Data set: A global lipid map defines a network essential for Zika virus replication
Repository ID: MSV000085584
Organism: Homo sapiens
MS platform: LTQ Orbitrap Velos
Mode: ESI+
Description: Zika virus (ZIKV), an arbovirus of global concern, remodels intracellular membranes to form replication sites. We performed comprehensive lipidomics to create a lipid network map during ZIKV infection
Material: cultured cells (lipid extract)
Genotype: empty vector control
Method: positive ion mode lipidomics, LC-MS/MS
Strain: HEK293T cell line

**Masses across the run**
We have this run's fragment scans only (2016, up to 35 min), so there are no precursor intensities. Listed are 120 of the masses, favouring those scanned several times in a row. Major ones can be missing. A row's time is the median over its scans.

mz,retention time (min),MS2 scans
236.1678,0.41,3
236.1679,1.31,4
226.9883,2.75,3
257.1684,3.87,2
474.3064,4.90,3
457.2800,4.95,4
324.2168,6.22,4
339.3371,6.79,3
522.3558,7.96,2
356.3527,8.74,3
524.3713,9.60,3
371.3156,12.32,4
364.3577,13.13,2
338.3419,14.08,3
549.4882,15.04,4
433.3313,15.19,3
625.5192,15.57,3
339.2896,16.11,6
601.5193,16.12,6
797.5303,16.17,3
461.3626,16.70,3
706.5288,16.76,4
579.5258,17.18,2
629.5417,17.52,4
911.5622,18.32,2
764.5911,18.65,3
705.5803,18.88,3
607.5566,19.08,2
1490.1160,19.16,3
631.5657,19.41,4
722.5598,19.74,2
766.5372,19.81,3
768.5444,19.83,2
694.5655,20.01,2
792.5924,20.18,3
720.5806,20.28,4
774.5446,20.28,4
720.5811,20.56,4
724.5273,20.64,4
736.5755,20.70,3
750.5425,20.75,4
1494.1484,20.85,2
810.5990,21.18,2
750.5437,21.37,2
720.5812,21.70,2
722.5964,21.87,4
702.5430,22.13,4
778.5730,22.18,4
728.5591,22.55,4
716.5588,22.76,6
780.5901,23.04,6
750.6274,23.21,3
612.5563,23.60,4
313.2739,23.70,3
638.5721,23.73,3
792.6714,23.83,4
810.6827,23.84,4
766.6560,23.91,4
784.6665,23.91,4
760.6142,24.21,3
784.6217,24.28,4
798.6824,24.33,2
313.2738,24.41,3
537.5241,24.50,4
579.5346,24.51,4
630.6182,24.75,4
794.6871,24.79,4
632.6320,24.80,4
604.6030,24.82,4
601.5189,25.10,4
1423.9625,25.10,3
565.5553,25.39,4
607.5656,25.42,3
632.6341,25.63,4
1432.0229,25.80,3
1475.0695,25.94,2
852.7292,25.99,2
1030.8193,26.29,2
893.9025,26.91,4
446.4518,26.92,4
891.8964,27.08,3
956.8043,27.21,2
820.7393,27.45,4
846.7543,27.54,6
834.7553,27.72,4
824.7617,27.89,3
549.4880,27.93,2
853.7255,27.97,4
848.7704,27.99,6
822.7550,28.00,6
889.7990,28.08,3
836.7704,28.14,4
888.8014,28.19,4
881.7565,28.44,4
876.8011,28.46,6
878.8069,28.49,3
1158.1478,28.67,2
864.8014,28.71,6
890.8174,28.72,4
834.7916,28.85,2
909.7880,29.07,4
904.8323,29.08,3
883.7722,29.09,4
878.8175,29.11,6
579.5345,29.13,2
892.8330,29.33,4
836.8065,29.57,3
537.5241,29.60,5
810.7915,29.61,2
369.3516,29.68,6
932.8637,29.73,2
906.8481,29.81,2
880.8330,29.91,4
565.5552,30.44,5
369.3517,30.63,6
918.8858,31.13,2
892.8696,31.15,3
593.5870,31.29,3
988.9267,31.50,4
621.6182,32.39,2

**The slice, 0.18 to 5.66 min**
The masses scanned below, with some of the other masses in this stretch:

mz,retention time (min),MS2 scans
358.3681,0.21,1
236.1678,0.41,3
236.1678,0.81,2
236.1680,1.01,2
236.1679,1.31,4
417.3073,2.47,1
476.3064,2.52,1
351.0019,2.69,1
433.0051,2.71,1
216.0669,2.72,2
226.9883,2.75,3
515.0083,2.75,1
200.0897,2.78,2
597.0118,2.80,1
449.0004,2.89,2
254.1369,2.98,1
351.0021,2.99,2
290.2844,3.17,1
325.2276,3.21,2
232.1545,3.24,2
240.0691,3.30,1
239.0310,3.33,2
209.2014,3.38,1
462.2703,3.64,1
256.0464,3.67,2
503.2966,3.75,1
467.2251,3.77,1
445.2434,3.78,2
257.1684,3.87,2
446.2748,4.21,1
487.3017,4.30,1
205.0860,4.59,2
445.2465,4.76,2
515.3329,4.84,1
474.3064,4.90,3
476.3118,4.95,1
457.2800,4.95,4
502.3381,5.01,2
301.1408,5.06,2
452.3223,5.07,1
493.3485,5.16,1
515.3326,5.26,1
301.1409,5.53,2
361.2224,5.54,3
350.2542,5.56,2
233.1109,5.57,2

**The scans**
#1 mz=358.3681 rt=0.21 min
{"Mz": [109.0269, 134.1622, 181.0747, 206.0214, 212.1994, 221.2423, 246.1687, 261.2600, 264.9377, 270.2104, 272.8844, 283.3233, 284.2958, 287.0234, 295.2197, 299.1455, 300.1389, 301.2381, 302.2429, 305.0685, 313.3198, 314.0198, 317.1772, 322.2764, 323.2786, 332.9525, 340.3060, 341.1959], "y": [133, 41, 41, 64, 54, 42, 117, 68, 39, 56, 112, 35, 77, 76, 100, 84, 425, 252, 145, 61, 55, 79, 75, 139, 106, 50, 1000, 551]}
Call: Tentative composition C22H48NO2+. Some main peaks are unassigned, so the spectrum may be mixed.

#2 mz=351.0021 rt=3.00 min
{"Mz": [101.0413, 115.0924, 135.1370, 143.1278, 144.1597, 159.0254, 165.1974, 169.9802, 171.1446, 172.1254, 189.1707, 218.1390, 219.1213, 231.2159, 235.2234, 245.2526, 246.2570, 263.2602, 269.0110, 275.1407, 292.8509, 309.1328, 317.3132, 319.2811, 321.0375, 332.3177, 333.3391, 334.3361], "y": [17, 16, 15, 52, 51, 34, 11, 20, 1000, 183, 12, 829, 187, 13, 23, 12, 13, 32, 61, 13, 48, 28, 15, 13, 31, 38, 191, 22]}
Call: Probably not a sample metabolite as such: salt cluster ion, C8H12O8Na5+. This scan alone may not settle the call. Estimated probability 0.91.

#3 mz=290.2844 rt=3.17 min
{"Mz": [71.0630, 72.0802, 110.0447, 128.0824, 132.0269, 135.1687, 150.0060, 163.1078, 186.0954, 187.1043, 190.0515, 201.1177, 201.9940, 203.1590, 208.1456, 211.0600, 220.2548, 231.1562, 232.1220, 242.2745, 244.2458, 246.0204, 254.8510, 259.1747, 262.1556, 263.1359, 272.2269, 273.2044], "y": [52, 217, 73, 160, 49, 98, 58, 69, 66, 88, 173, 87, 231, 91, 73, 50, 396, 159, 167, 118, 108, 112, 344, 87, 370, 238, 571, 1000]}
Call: Tentative composition C20H36N+. Some main peaks are unassigned, so the spectrum may be mixed.

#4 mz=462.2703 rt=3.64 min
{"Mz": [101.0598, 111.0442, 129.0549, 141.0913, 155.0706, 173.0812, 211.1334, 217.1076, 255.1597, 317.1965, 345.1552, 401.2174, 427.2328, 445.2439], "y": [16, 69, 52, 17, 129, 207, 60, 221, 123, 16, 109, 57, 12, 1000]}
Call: Likely formula C22H36O9 ([M+NH4]+, ion C22H40NO9+). Estimated probability 0.82.
Peak assignments: m/z 445.2439 C22H37O9+ (loss of NH3) | m/z 401.2174 C20H33O8+ (loss of C2H7NO) | m/z 345.1552 C16H25O8+ | m/z 255.1597 C14H23O4+ | m/z 217.1076 C10H17O5+ | m/z 211.1334 C12H19O3+ | m/z 173.0812 C8H13O4+ | m/z 155.0706 C8H11O3+ | m/z 129.0549 C6H9O3+ | m/z 111.0442 C6H7O2+

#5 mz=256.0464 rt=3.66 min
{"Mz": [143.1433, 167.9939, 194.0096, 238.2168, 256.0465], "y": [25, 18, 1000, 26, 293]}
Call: Likely formula C11H13NO2S2 ([M+H]+, ion C11H14NO2S2+). Estimated probability 0.99.
Candidates for C11H13NO2S2 [M+H]+, with the chance of each: 2-[2-(1,3-benzothiazol-2-ylsulfanyl)ethoxy]ethanol, OCCOCCSc1nc2ccccc2s1 (48%) | other (52%)
Peak assignments: m/z 256.0465 precursor | m/z 194.0096 C9H8NS2+ (loss of C2H6O2)

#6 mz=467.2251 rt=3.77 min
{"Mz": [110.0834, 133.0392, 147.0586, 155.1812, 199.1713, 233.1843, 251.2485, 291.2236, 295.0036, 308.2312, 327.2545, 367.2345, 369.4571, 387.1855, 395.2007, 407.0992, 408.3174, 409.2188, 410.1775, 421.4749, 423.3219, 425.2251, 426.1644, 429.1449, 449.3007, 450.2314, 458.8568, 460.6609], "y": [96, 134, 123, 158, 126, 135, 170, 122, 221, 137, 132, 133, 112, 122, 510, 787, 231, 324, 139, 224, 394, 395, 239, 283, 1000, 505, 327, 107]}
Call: Tentative composition C22H36NaO9+. Another ion of the same compound would help confirm this.

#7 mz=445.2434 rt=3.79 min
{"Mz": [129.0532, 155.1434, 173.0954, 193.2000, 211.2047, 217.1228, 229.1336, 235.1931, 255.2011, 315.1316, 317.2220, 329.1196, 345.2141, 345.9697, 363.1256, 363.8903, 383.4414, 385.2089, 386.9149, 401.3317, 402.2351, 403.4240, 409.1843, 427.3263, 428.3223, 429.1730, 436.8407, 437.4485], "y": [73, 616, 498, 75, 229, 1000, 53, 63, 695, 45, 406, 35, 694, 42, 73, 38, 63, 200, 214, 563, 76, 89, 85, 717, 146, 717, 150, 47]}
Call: Tentative composition C22H37O9+. Another ion of the same compound would help confirm this.

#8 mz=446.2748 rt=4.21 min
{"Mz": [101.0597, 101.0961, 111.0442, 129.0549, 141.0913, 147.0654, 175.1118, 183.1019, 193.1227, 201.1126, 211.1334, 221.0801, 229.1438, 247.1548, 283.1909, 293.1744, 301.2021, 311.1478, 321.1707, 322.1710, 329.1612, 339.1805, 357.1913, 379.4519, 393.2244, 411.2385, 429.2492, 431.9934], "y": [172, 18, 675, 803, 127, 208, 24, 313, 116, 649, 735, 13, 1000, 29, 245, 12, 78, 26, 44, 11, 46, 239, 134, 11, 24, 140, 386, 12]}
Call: Likely formula C22H36O8 ([M+NH4]+, ion C22H40NO8+). Estimated probability 0.89.
Candidates for C22H36O8 [M+NH4]+, with the chance of each: O=C1CCCCC(=O)OCCCCOC(=O)CCCCC(=O)OCCCCCCO1 (in silico) (9%) | CC1(C)COC(=O)CCCCC(=O)OCC(C)(C)COC(=O)CCCCC(=O)OC1 (4%) | O=C1CCCCCCC(=O)OCCCCOC(=O)CCCCC(=O)OCCCCO1 (in silico) (3%) | other (84%)
Peak assignments: m/z 429.2492 C22H37O8+ (loss of NH3) | m/z 411.2385 C22H35O7+ (loss of H2O + NH3) | m/z 357.1913 C18H29O7+ (loss of C4H11NO) | m/z 329.1612 C16H25O7+ | m/z 301.2021 C16H29O5+ | m/z 283.1909 C16H27O4+ | m/z 229.1438 C12H21O4+ | m/z 211.1334 C12H19O3+ | m/z 201.1126 C10H17O4+ | m/z 193.1227 C12H17O2+ | m/z 183.1019 C10H15O3+ | m/z 147.0654 C6H11O4+ | m/z 141.0913 C8H13O2+ | m/z 129.0549 C6H9O3+ | m/z 111.0442 C6H7O2+ | m/z 101.0597 C5H9O2+

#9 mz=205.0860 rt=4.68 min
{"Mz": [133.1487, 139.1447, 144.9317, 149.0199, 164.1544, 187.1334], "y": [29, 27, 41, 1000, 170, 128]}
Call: Likely formula C12H12O3 ([M+H]+, ion C12H13O3+). Some main peaks are unassigned, so the spectrum may be mixed.

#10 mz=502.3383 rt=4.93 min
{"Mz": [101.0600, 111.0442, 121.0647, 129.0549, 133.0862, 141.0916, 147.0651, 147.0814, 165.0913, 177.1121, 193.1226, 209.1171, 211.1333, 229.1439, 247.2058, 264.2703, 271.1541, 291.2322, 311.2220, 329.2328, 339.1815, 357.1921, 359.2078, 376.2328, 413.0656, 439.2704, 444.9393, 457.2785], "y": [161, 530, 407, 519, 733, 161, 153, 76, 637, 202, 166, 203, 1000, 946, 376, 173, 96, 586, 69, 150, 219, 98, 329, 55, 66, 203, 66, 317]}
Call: Low-mass fragments fit 165.0913 C10H13O2+, 141.0916 C8H13O2+, 133.0862 C6H13O3+, 129.0549 C6H9O3+, 121.0647 C8H9O+, 111.0442 C6H7O2+, 101.0600 C5H9O2+. Commonly read as 133.0862 (polyethylene glycol unit), though other structures fit. Ranked ion formulas (unconfirmed): C26H48NO8+ 0.41. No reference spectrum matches.

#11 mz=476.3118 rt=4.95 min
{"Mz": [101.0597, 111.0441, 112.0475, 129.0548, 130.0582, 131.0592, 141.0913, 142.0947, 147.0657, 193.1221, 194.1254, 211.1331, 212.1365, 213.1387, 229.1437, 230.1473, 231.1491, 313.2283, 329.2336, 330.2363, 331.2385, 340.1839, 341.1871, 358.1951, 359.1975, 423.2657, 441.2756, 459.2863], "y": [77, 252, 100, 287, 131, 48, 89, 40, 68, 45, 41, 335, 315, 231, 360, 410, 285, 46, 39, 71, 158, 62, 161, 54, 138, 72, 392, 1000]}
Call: Precursor loses NH3 to 459.2863, H2O + NH3 to 441.2756. Low-mass fragments fit 147.0657 C6H11O4+, 141.0913 C8H13O2+, 129.0548 C6H9O3+, 111.0441 C6H7O2+, 101.0597 C5H9O2+. No confident formula. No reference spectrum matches.

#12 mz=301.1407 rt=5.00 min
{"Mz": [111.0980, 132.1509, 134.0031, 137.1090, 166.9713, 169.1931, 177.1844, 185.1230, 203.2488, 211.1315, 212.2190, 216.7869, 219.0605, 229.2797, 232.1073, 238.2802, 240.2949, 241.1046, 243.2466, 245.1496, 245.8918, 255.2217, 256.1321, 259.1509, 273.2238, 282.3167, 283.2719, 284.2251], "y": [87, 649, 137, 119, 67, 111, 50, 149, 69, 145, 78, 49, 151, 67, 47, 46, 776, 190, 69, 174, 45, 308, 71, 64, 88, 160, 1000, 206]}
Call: Tentative composition C16H22NaO4+. Some main peaks are unassigned, so the spectrum may be mixed.

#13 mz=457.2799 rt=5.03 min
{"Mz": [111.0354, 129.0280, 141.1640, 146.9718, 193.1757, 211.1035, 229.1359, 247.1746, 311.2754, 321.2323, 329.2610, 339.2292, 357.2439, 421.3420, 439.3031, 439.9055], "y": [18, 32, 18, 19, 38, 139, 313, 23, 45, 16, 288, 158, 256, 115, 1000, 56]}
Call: Tentative composition C24H41O8+. This scan alone may not settle the call. Some main peaks are unassigned, so the spectrum may be mixed.

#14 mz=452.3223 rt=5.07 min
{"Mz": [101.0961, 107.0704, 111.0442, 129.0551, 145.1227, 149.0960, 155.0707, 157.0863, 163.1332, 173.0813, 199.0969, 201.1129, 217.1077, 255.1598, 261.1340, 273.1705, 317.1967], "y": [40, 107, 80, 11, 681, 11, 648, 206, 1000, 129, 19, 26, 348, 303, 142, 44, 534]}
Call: [M+NH4]+ of C22H42O8, probably Bis[2-(2-butoxyethoxy)ethyl] hexandioate, CCCCOCCOCCOC(=O)CCCCC(=O)OCCOCCOCCCC. Estimated probability 0.72.
Candidates for C22H42O8 [M+NH4]+, with the chance of each: Bis[2-(2-butoxyethoxy)ethyl] hexandioate, CCCCOCCOCCOC(=O)CCCCC(=O)OCCOCCOCCCC (72%) | bis[2-[2-(2-methylpropoxy)ethoxy]ethyl] hexanedioate, CC(C)COCCOCCOC(=O)CCCCC(=O)OCCOCCOCC(C)C (7%) | bis[2-(2-butoxyethoxy)ethyl] 3-methylpentanedioate, CCCCOCCOCCOC(=O)CC(C)CC(=O)OCCOCCOCCCC (3%) | other (18%)
Peak assignments: m/z 217.1077 C10H17O5+ | m/z 173.0813 C8H13O4+ | m/z 163.1332 C8H19O3+ (piece *OCCOCCOCCCC) | m/z 157.0863 C8H13O3+ | m/z 155.0707 C8H11O3+ | m/z 145.1227 C8H17O2+ (piece *CCOCCOCCCC) | m/z 111.0442 C6H7O2+ | m/z 107.0704 C4H11O3+ | m/z 101.0961 C6H13O+ (piece *CCOCCCC)

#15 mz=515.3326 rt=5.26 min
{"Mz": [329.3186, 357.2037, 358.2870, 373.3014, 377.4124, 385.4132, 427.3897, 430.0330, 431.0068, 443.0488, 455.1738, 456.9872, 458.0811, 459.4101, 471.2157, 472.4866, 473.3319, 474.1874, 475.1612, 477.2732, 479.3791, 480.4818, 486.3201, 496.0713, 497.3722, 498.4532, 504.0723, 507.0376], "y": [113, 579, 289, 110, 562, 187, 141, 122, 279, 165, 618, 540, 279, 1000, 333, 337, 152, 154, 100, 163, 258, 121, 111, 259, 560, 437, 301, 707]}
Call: Tentative composition C26H47N2O8+. Another ion of the same compound would help confirm this. Some main peaks are unassigned, so the spectrum may be mixed.

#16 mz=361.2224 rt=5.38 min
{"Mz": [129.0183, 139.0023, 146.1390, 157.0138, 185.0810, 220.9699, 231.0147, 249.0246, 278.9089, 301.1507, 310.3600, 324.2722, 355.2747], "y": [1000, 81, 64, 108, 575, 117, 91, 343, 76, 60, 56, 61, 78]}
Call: [M+H]+ of C18H32O7, probably Tributyl citrate, CCCCOC(=O)CC(O)(CC(=O)OCCCC)C(=O)OCCCC. Estimated probability 0.88. Likely class: Carboxylic acids and derivatives.
Candidates for C18H32O7 [M+H]+, with the chance of each: Tributyl citrate, CCCCOC(=O)CC(O)(CC(=O)OCCCC)C(=O)OCCCC (88%) | other (12%)
Peak assignments: m/z 185.0810 C9H13O4+ | m/z 157.0138 C6H5O5+ | m/z 129.0183 C5H5O4+

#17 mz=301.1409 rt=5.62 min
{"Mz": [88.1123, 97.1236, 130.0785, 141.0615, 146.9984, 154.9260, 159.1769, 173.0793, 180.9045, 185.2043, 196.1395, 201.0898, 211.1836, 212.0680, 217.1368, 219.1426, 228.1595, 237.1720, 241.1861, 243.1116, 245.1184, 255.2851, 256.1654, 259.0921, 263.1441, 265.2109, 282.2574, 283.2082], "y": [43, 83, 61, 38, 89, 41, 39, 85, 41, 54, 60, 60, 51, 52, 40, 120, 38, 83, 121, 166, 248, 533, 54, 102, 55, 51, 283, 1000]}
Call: Tentative composition C16H22NaO4+. Some main peaks are unassigned, so the spectrum may be mixed.

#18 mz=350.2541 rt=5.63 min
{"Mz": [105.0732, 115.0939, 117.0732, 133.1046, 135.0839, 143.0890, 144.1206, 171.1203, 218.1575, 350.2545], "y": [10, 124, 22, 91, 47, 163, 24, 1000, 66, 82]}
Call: Ranked ion formulas (unconfirmed): C18H40NOS2+ 0.14. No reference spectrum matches.

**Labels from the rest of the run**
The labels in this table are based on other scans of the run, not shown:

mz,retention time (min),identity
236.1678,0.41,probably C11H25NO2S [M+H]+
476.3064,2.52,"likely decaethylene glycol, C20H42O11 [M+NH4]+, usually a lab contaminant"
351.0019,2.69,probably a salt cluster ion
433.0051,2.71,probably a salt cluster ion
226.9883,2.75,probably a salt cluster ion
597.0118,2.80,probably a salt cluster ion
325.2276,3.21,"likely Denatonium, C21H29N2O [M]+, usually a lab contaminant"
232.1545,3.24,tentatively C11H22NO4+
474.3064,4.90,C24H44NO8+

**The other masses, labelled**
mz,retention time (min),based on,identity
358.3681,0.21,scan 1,tentatively C22H48NO2+ (the spectrum may be mixed)
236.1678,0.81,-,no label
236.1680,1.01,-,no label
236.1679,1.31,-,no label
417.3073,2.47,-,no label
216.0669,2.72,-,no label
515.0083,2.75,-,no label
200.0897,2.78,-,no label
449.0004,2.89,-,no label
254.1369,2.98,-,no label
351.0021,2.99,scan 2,probably a salt cluster ion
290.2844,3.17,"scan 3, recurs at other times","tentatively C20H36N+ (the spectrum may be mixed) (perhaps background, or a peak's tail)"
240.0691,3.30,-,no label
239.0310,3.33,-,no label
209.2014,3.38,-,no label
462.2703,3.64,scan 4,probably C22H36O9 [M+NH4]+
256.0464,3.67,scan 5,probably C11H13NO2S2 [M+H]+
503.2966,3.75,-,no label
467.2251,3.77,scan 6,tentatively C22H36NaO9+
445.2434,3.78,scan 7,tentatively C22H37O9+
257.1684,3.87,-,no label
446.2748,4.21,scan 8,probably C22H36O8 [M+NH4]+
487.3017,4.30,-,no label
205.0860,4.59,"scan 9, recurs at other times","probably C12H12O3 [M+H]+ (the spectrum may be mixed) (perhaps background, or a peak's tail)"
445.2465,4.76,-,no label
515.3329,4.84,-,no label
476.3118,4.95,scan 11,no label
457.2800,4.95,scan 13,tentatively C24H41O8+ (the spectrum may be mixed)
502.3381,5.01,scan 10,no label
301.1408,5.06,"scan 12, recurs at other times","tentatively C16H22NaO4+ (the spectrum may be mixed) (perhaps background, or a peak's tail)"
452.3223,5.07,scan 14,"likely Bis[2-(2-butoxyethoxy)ethyl] hexandioate, C22H42O8 [M+NH4]+, usually a lab contaminant"
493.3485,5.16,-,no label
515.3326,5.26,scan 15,tentatively C26H47N2O8+ (the spectrum may be mixed)
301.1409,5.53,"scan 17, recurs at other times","tentatively C16H22NaO4+ (the spectrum may be mixed) (perhaps background, or a peak's tail)"
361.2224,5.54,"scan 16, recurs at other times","likely Tributyl citrate, C18H32O7 [M+H]+, usually a lab contaminant (perhaps background, or a peak's tail)"
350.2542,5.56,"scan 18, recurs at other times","no label (perhaps background, or a peak's tail)"
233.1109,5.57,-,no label